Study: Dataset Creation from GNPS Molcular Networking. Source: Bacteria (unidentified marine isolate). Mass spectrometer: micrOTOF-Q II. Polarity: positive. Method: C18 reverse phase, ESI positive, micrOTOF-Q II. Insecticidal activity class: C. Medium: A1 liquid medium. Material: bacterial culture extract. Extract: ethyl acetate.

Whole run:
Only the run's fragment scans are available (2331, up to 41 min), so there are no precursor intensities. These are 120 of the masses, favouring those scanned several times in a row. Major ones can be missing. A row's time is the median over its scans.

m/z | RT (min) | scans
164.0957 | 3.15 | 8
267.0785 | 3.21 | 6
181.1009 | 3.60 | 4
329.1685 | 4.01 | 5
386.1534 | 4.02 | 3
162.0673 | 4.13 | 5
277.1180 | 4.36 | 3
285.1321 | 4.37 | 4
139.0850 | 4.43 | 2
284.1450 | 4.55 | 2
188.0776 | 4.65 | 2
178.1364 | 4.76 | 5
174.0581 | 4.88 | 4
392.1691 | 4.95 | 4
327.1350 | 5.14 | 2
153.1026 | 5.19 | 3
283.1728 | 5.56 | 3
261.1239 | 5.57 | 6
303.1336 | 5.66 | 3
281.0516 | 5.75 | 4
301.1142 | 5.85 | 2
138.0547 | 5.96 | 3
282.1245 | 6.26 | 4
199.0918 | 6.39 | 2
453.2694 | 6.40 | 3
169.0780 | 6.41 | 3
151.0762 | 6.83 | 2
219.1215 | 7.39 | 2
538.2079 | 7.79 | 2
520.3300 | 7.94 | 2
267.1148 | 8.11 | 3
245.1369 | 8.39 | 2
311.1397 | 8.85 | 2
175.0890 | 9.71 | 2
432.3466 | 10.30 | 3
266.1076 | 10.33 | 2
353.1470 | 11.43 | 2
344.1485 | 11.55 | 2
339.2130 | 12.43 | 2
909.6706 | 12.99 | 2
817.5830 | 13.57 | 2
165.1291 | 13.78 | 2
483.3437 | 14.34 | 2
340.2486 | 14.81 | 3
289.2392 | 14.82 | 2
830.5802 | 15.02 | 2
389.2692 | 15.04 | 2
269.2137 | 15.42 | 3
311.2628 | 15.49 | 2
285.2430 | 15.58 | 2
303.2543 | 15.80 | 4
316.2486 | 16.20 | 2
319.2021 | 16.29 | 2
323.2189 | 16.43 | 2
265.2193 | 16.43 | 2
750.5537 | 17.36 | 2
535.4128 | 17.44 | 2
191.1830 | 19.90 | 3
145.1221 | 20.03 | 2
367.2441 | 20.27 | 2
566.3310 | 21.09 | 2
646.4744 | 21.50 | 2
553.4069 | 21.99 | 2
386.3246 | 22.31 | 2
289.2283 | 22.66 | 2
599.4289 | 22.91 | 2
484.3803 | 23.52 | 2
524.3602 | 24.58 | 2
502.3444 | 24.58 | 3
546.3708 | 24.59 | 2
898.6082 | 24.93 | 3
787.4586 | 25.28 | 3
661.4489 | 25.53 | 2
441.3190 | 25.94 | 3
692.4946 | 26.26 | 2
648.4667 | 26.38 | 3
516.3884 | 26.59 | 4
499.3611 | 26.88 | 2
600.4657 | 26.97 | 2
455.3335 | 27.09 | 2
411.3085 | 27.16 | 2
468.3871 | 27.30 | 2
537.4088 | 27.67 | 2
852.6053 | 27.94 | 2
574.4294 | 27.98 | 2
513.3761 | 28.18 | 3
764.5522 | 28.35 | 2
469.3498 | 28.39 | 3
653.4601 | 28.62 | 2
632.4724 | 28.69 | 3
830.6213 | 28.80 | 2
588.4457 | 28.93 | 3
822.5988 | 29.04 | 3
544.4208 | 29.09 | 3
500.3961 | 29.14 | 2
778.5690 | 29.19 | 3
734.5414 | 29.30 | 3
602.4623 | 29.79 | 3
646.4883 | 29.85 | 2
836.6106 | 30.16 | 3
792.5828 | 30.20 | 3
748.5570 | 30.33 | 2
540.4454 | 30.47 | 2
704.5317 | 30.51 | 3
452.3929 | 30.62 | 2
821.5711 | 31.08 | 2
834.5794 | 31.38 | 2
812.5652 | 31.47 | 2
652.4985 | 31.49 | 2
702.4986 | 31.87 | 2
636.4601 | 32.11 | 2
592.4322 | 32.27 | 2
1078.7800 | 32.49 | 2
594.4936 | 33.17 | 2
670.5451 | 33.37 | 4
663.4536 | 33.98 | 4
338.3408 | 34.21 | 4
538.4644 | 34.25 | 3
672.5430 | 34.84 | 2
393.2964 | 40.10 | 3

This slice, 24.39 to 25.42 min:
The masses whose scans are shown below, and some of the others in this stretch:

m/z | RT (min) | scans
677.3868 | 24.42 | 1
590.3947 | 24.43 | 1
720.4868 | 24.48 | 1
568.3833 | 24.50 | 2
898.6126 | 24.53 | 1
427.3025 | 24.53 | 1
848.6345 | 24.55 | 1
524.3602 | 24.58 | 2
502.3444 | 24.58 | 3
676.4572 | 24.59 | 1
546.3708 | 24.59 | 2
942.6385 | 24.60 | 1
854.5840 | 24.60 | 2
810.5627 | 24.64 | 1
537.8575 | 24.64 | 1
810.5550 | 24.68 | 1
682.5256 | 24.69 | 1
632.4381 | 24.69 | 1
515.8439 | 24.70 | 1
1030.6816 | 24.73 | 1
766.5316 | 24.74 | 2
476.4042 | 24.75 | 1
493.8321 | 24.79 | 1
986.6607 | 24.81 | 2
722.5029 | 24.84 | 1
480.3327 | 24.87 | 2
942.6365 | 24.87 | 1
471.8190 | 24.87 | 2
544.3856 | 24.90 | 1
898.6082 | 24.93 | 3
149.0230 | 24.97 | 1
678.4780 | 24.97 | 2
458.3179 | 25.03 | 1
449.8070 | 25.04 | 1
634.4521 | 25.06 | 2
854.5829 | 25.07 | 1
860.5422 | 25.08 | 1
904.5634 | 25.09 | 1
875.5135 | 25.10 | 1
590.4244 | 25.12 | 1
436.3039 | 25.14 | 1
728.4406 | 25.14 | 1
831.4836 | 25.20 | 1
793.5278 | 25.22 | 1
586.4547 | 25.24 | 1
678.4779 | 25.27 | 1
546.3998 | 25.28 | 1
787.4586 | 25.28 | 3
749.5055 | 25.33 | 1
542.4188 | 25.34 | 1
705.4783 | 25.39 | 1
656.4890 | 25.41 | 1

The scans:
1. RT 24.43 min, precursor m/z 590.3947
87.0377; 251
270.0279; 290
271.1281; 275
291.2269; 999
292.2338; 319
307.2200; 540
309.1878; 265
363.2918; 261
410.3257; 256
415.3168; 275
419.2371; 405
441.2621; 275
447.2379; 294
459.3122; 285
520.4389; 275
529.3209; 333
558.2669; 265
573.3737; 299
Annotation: Mass differences fit C6H12O6 to 410.3257.

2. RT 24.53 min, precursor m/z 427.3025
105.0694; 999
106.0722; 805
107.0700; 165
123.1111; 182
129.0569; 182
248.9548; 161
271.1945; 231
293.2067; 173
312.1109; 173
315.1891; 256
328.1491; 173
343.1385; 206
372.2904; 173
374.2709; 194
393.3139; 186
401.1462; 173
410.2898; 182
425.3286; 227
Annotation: Mass differences fit H2S to 393.3139.

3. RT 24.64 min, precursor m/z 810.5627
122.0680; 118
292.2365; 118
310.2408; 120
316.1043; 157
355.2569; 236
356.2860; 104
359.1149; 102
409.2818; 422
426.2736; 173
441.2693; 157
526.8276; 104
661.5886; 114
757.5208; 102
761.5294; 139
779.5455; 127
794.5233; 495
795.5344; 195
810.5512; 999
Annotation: Tentative composition C41H80NO14+. A better scan would help confirm this. (p = 0.59).
Fragment ions: 810.5512 C41H80NO14+ precursor; 794.5233 C40H76NO14+ loss of CH4; 757.5208 C38H77O14+ loss of C3H3N; 441.2693 C20H41O10+; 316.1043 C13H18NO8+

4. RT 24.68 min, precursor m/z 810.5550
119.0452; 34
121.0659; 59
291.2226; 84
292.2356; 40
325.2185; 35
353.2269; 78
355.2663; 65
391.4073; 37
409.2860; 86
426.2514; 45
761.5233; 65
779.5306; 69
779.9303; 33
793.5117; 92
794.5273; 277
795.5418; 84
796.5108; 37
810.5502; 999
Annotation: Tentative composition C41H80NO14+. A better scan would help confirm this. (p = 0.82).
Fragment ions: 810.5502 C41H80NO14+ precursor; 794.5273 C40H76NO14+ loss of CH4; 409.2860 C31H37+; 121.0659 C8H9O+

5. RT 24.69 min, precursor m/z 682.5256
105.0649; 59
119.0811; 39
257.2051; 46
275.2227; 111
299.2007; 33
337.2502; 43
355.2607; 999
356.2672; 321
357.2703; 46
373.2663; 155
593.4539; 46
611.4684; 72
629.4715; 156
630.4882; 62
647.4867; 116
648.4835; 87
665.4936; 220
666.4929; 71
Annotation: Mass differences fit NH3 to 665.4936, H2O + NH3 to 647.4867.

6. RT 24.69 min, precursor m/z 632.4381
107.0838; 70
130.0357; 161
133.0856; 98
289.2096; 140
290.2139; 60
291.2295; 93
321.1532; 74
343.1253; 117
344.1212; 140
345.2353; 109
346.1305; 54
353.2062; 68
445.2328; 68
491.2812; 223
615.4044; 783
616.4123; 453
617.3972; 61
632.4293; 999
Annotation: Mass differences fit NH3 to 615.4044.

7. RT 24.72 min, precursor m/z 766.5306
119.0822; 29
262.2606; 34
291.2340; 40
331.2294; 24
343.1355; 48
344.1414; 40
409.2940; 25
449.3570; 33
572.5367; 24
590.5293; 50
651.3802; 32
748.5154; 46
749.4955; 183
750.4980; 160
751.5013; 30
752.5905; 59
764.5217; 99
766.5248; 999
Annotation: Tentative composition C39H76NO13+. A better scan would help confirm this. (p = 0.80).
Fragment ions: 750.4980 C38H72NO13+ loss of CH4; 749.4955 C39H73O13+ loss of NH3; 748.5154 C39H74NO12+ loss of H2O; 590.5293 C34H72NO6+; 409.2940 C24H41O5+; 343.1355 C16H23O8+

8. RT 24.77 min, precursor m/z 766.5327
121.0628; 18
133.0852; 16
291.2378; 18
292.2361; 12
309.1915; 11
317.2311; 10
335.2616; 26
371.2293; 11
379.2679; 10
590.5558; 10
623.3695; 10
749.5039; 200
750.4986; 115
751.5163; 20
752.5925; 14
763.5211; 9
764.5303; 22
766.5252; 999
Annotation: Tentative composition C39H76NO13+. (p = 0.82).
Fragment ions: 766.5252 C39H76NO13+ precursor; 750.4986 C38H72NO13+ loss of CH4; 749.5039 C39H73O13+ loss of NH3; 379.2679 C19H39O7+; 317.2311 C17H33O5+; 309.1915 C14H29O7+; 133.0852 C6H13O3+; 121.0628 C8H9O+

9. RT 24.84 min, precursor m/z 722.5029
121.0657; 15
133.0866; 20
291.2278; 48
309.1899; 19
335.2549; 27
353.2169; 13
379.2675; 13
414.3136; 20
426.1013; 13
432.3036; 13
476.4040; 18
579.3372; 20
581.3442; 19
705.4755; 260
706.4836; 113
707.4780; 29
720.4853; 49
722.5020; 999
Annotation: C37H72NO12+; most likely C37H68O12 as [M+NH4]+. No structure assigned. (p = 0.76).
Possible structures for C37H68O12 [M+NH4]+ (probability): CCCCCCCCCc1ccc(OCCOCCOCCOCCOCCOCCOCCOCCOCCOCCOCCO)cc1: 49%; CCCCCCC(C)(C)c1ccc(OCCOCCOCCOCCOCCOCCOCCOCCOCCOCCOCCO)cc1: 5%; CCC(C)CCC(CC)c1ccc(OCCOCCOCCOCCOCCOCCOCCOCCOCCOCCOCCO)cc1: 4%; none of these: 42%
Fragment ions: 722.5020 C37H72NO12+ precursor; 705.4755 C37H69O12+ loss of NH3; 581.3442 C28H53O12+; 579.3372 C28H51O12+; 379.2675 C19H39O7+; 353.2169 C16H33O8+; 335.2549 C21H35O3+; 309.1899 C14H29O7+; 291.2278 C19H31O2+; 133.0866 C6H13O3+; 121.0657 C8H9O+

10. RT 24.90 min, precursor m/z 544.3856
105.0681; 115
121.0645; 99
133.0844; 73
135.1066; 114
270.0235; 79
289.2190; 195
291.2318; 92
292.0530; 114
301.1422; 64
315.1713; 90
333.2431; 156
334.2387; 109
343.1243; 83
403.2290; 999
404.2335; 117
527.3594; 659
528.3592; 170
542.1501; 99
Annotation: Mass differences fit NH3 to 527.3594.

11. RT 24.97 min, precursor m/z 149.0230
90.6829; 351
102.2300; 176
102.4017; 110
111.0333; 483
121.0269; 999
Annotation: Tentative composition C8H5O3+. Possibly formed in the source.

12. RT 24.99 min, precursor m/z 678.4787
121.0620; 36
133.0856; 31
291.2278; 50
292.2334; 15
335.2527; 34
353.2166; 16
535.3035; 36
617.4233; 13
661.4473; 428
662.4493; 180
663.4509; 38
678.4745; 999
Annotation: Ion formula C35H68NO11+; adduct and structure open. (p = 0.96).
Fragment ions: 678.4745 C35H68NO11+ precursor; 661.4473 C35H65O11+ loss of NH3; 535.3035 C26H47O11+; 335.2527 C21H35O3+; 291.2278 C19H31O2+; 133.0856 C6H13O3+

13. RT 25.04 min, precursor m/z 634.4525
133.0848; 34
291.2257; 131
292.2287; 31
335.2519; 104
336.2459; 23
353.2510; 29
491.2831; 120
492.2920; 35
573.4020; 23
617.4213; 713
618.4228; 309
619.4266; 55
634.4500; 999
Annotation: Ion formula C33H64NO10+; adduct and structure open. (p = 0.91).
Fragment ions: 634.4500 C33H64NO10+ precursor; 617.4213 C33H61O10+ loss of NH3; 491.2831 C24H43O10+; 353.2510 C17H37O7+; 133.0848 C6H13O3+

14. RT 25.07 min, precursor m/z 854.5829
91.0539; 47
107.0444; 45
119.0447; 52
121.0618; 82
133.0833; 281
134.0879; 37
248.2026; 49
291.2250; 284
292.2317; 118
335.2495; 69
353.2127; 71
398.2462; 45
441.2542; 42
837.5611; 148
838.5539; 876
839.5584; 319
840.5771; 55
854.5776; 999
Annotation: Tentative composition C43H84NO15+. This spectrum alone may not be enough to confirm it. (p = 0.64).
Fragment ions: 854.5776 C43H84NO15+ precursor; 838.5539 C42H80NO15+ loss of CH4; 837.5611 C43H81O15+ loss of NH3; 441.2542 C34H33+; 398.2462 C28H32NO+; 248.2026 C16H26NO+; 91.0539 C7H7+

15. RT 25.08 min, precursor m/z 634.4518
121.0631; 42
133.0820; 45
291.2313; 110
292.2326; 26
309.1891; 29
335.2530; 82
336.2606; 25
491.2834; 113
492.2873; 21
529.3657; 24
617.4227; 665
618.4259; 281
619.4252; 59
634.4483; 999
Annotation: Tentatively Nonoxynol-9, CCCCCCCCCc1ccc(OCCOCCOCCOCCOCCOCCOCCOCCOCCO)cc1 (C33H60O10, [M+NH4]+). (p = 0.53).
Possible structures for C33H60O10 [M+NH4]+ (probability): Nonoxynol-9, CCCCCCCCCc1ccc(OCCOCCOCCOCCOCCOCCOCCOCCOCCO)cc1: 53%; CCC(C)CCC(CC)c1ccc(OCCOCCOCCOCCOCCOCCOCCOCCOCCO)cc1: 8%; CCC(C)CC(C)(CC)c1ccc(OCCOCCOCCOCCOCCOCCOCCOCCOCCO)cc1: 7%; CCCCCCC(C)(C)c1ccc(OCCOCCOCCOCCOCCOCCOCCOCCOCCO)cc1: 3%; none of these: 29%
Fragment ions: 617.4227 C33H61O10+ loss of NH3; 491.2834 C24H43O10+; 335.2530 C21H35O3+; 309.1891 C14H29O7+; 291.2313 C19H31O2+; 121.0631 C8H9O+

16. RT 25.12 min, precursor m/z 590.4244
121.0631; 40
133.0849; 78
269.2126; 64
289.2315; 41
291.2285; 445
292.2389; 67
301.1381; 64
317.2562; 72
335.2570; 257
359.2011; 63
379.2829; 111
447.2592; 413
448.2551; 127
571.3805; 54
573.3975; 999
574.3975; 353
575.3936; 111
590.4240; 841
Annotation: Tentative composition C31H60NO9+. (p = 0.57).
Fragment ions: 590.4240 C31H60NO9+ precursor; 574.3975 C30H56NO9+ loss of CH4; 573.3975 C31H57O9+ loss of NH3; 448.2551 C21H38NO9+; 447.2592 C22H39O9+; 359.2011 C18H31O7+; 291.2285 C19H31O2+; 121.0631 C8H9O+

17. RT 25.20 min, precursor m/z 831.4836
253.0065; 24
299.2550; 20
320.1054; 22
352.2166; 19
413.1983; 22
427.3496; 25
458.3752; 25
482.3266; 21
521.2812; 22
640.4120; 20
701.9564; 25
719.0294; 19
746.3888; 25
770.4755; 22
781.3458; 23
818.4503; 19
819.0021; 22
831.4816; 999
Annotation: Tentative composition C41H76KO14+. This ion alone may not settle the call.

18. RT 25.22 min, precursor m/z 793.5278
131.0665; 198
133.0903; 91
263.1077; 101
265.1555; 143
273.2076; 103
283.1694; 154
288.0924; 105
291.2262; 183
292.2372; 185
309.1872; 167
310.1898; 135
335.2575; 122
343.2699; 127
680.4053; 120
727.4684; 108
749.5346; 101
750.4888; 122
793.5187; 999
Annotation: Tentative composition C41H77O14+. This ion alone may not settle the call. (p = 0.59).
Fragment ions: 793.5187 C41H77O14+ precursor; 749.5346 C40H77O12+ loss of CO2; 335.2575 C21H35O3+; 309.1872 C14H29O7+; 283.1694 C19H23O2+; 273.2076 C15H29O4+; 265.1555 C19H21O+; 263.1077 C18H15O2+

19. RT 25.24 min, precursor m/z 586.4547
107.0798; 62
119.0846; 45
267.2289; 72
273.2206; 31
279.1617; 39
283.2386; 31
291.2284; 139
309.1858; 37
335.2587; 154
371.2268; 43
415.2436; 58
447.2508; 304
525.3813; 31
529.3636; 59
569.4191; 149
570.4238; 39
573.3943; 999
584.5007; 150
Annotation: Tentative composition C29H64NO10+. A better scan would help confirm this. Much of the strong signal is not assigned to this ion.

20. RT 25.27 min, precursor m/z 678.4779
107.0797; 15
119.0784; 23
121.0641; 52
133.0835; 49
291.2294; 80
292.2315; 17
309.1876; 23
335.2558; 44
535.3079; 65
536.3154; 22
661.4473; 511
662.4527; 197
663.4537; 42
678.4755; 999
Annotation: C35H68NO11+; most likely C35H64O11 as [M+NH4]+. No structure assigned. (p = 0.93).
Possible structures for C35H64O11 [M+NH4]+ (probability): CCCCCCCCCc1ccc(OCCOCCOCCOCCOCCOCCOCCOCCOCCOCCO)cc1: 49%; CC(C)CCCCCCc1ccc(OCCOCCOCCOCCOCCOCCOCCOCCOCCOCCO)cc1: 4%; CCCCCCCCCc1ccccc1OCCOCCOCCOCCOCCOCCOCCOCCOCCOCCO: 4%; CC(C)C(C)CC(C)(C)c1ccc(OCCOCCOCCOCCOCCOCCOCCOCCOCCOCCO)cc1: 4%; CCCCCCC(C)(C)c1ccc(OCCOCCOCCOCCOCCOCCOCCOCCOCCOCCO)cc1: 4%; none of these: 35%
Fragment ions: 678.4755 C35H68NO11+ precursor; 661.4473 C35H65O11+ loss of NH3; 535.3079 C26H47O11+; 335.2558 C21H35O3+; 309.1876 C14H29O7+; 291.2294 C19H31O2+; 133.0835 C6H13O3+; 121.0641 C8H9O+

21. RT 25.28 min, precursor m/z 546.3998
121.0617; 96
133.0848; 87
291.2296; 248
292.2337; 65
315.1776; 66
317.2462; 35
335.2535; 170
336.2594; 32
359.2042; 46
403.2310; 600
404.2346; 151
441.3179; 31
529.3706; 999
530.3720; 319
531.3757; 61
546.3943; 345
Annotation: C29H56NO8+; most likely C29H52O8 as [M+NH4]+. No structure assigned. (p = 0.89). Likely class: Benzene and substituted derivatives.
Possible structures for C29H52O8 [M+NH4]+ (probability): CCCCCCC(C)(C)c1ccc(OCCOCCOCCOCCOCCOCCOCCO)cc1: 8%; CCCCCCCCCc1ccc(OCCOCCOCCOCCOCCOCCOCCO)cc1: 5%; none of these: 87%
Fragment ions: 546.3943 C29H56NO8+ precursor; 529.3706 C29H53O8+ loss of NH3; 403.2310 C20H35O8+; 359.2042 C18H31O7+; 315.1776 C16H27O6+; 291.2296 C19H31O2+

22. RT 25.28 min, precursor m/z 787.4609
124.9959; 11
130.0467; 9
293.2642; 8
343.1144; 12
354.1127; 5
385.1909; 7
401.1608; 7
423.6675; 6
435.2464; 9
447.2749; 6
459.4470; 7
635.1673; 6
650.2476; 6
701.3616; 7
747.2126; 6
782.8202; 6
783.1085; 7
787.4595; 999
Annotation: Tentative composition C39H72KO13+. This ion alone may not settle the call.

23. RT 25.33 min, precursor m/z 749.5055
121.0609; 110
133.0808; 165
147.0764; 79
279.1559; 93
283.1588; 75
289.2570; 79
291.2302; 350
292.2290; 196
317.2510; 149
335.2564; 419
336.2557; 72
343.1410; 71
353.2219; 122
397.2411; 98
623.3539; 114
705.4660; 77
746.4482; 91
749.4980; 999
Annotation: Tentative composition C39H73O13+. A better scan would help confirm this. (p = 0.70).
Fragment ions: 749.4980 C39H73O13+ precursor; 623.3539 C30H55O13+; 397.2411 C18H37O9+; 353.2219 C27H29+; 343.1410 C16H23O8+; 335.2564 C21H35O3+; 291.2302 C19H31O2+; 279.1559 C16H23O4+

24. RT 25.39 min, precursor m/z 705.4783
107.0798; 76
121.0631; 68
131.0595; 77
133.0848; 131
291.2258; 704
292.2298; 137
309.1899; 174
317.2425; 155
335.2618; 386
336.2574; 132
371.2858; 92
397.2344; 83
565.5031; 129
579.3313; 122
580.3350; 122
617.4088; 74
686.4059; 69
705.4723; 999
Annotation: Tentative composition C37H69O12+. This ion alone may not settle the call.

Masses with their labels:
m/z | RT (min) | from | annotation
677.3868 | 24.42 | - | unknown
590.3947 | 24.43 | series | likely an ethoxylated polymer, in a series with steps of C2H4O
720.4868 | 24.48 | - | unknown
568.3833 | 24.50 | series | likely an ethoxylated polymer, in a series with steps of C2H4O
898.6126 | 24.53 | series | likely an ethoxylated polymer, in a series with steps of C2H4O
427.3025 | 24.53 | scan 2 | unknown
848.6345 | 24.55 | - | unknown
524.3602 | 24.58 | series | likely an ethoxylated polymer, in a series with steps of C2H4O
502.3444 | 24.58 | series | likely an ethoxylated polymer, in a series with steps of C2H4O
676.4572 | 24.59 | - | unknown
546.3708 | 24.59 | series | likely an ethoxylated polymer, in a series with steps of C2H4O
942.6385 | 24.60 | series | likely an ethoxylated polymer, in a series with steps of C2H4O
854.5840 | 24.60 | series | likely an ethoxylated polymer, in a series with steps of C2H4O
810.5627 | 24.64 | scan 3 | tentatively C41H80NO14+, in a PEG-type series, so probably a contaminant
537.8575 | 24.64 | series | likely an ethoxylated polymer, in a series with steps of C2H4O
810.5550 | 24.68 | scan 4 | tentatively C41H80NO14+, in a PEG-type series, so probably a contaminant
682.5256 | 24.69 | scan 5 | unknown
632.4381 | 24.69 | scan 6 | unknown
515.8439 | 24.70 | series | likely an ethoxylated polymer, in a series with steps of C2H4O
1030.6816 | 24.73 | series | likely an ethoxylated polymer, in a series with steps of C2H4O
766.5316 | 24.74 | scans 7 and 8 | tentatively C39H76NO13+, in a PEG-type series, so probably a contaminant
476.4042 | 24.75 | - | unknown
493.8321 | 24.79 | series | likely an ethoxylated polymer, in a series with steps of C2H4O
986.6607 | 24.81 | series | likely an ethoxylated polymer, in a series with steps of C2H4O
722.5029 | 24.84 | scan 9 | probably C37H68O12 [M+NH4]+, in a PEG-type series, so probably a contaminant
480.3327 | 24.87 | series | likely an ethoxylated polymer, in a series with steps of C2H4O
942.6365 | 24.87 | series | likely an ethoxylated polymer, in a series with steps of C2H4O
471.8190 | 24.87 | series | likely an ethoxylated polymer, in a series with steps of C2H4O
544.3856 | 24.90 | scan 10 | unknown
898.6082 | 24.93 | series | likely an ethoxylated polymer, in a series with steps of C2H4O
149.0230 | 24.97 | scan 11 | tentatively C8H5O3+
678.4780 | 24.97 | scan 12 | C35H68NO11+, in a PEG-type series, so probably a contaminant
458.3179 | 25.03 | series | likely an ethoxylated polymer, in a series with steps of C2H4O
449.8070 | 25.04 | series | likely an ethoxylated polymer, in a series with steps of C2H4O
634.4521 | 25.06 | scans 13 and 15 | tentatively Nonoxynol-9, C33H60O10 [M+NH4]+, usually a lab contaminant
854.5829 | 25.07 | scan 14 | tentatively C43H84NO15+, in a PEG-type series, so probably a contaminant
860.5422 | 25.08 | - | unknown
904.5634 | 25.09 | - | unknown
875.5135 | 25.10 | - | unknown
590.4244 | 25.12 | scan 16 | tentatively C31H60NO9+, in a PEG-type series, so probably a contaminant
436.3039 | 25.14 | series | likely an ethoxylated polymer, in a series with steps of C2H4O
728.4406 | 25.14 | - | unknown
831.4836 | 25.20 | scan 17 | tentatively C41H76KO14+
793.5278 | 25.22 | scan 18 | tentatively C41H77O14+, in a PEG-type series, so probably a contaminant
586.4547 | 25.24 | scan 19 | tentatively C29H64NO10+ (the spectrum may be mixed)
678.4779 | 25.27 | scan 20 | probably C35H64O11 [M+NH4]+, in a PEG-type series, so probably a contaminant
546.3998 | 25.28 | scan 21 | probably C29H52O8 [M+NH4]+
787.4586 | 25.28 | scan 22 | tentatively C39H72KO13+
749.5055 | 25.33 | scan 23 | tentatively C39H73O13+, in a PEG-type series, so probably a contaminant
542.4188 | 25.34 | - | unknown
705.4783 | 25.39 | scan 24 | tentatively C37H69O12+, in a PEG-type series, so probably a contaminant
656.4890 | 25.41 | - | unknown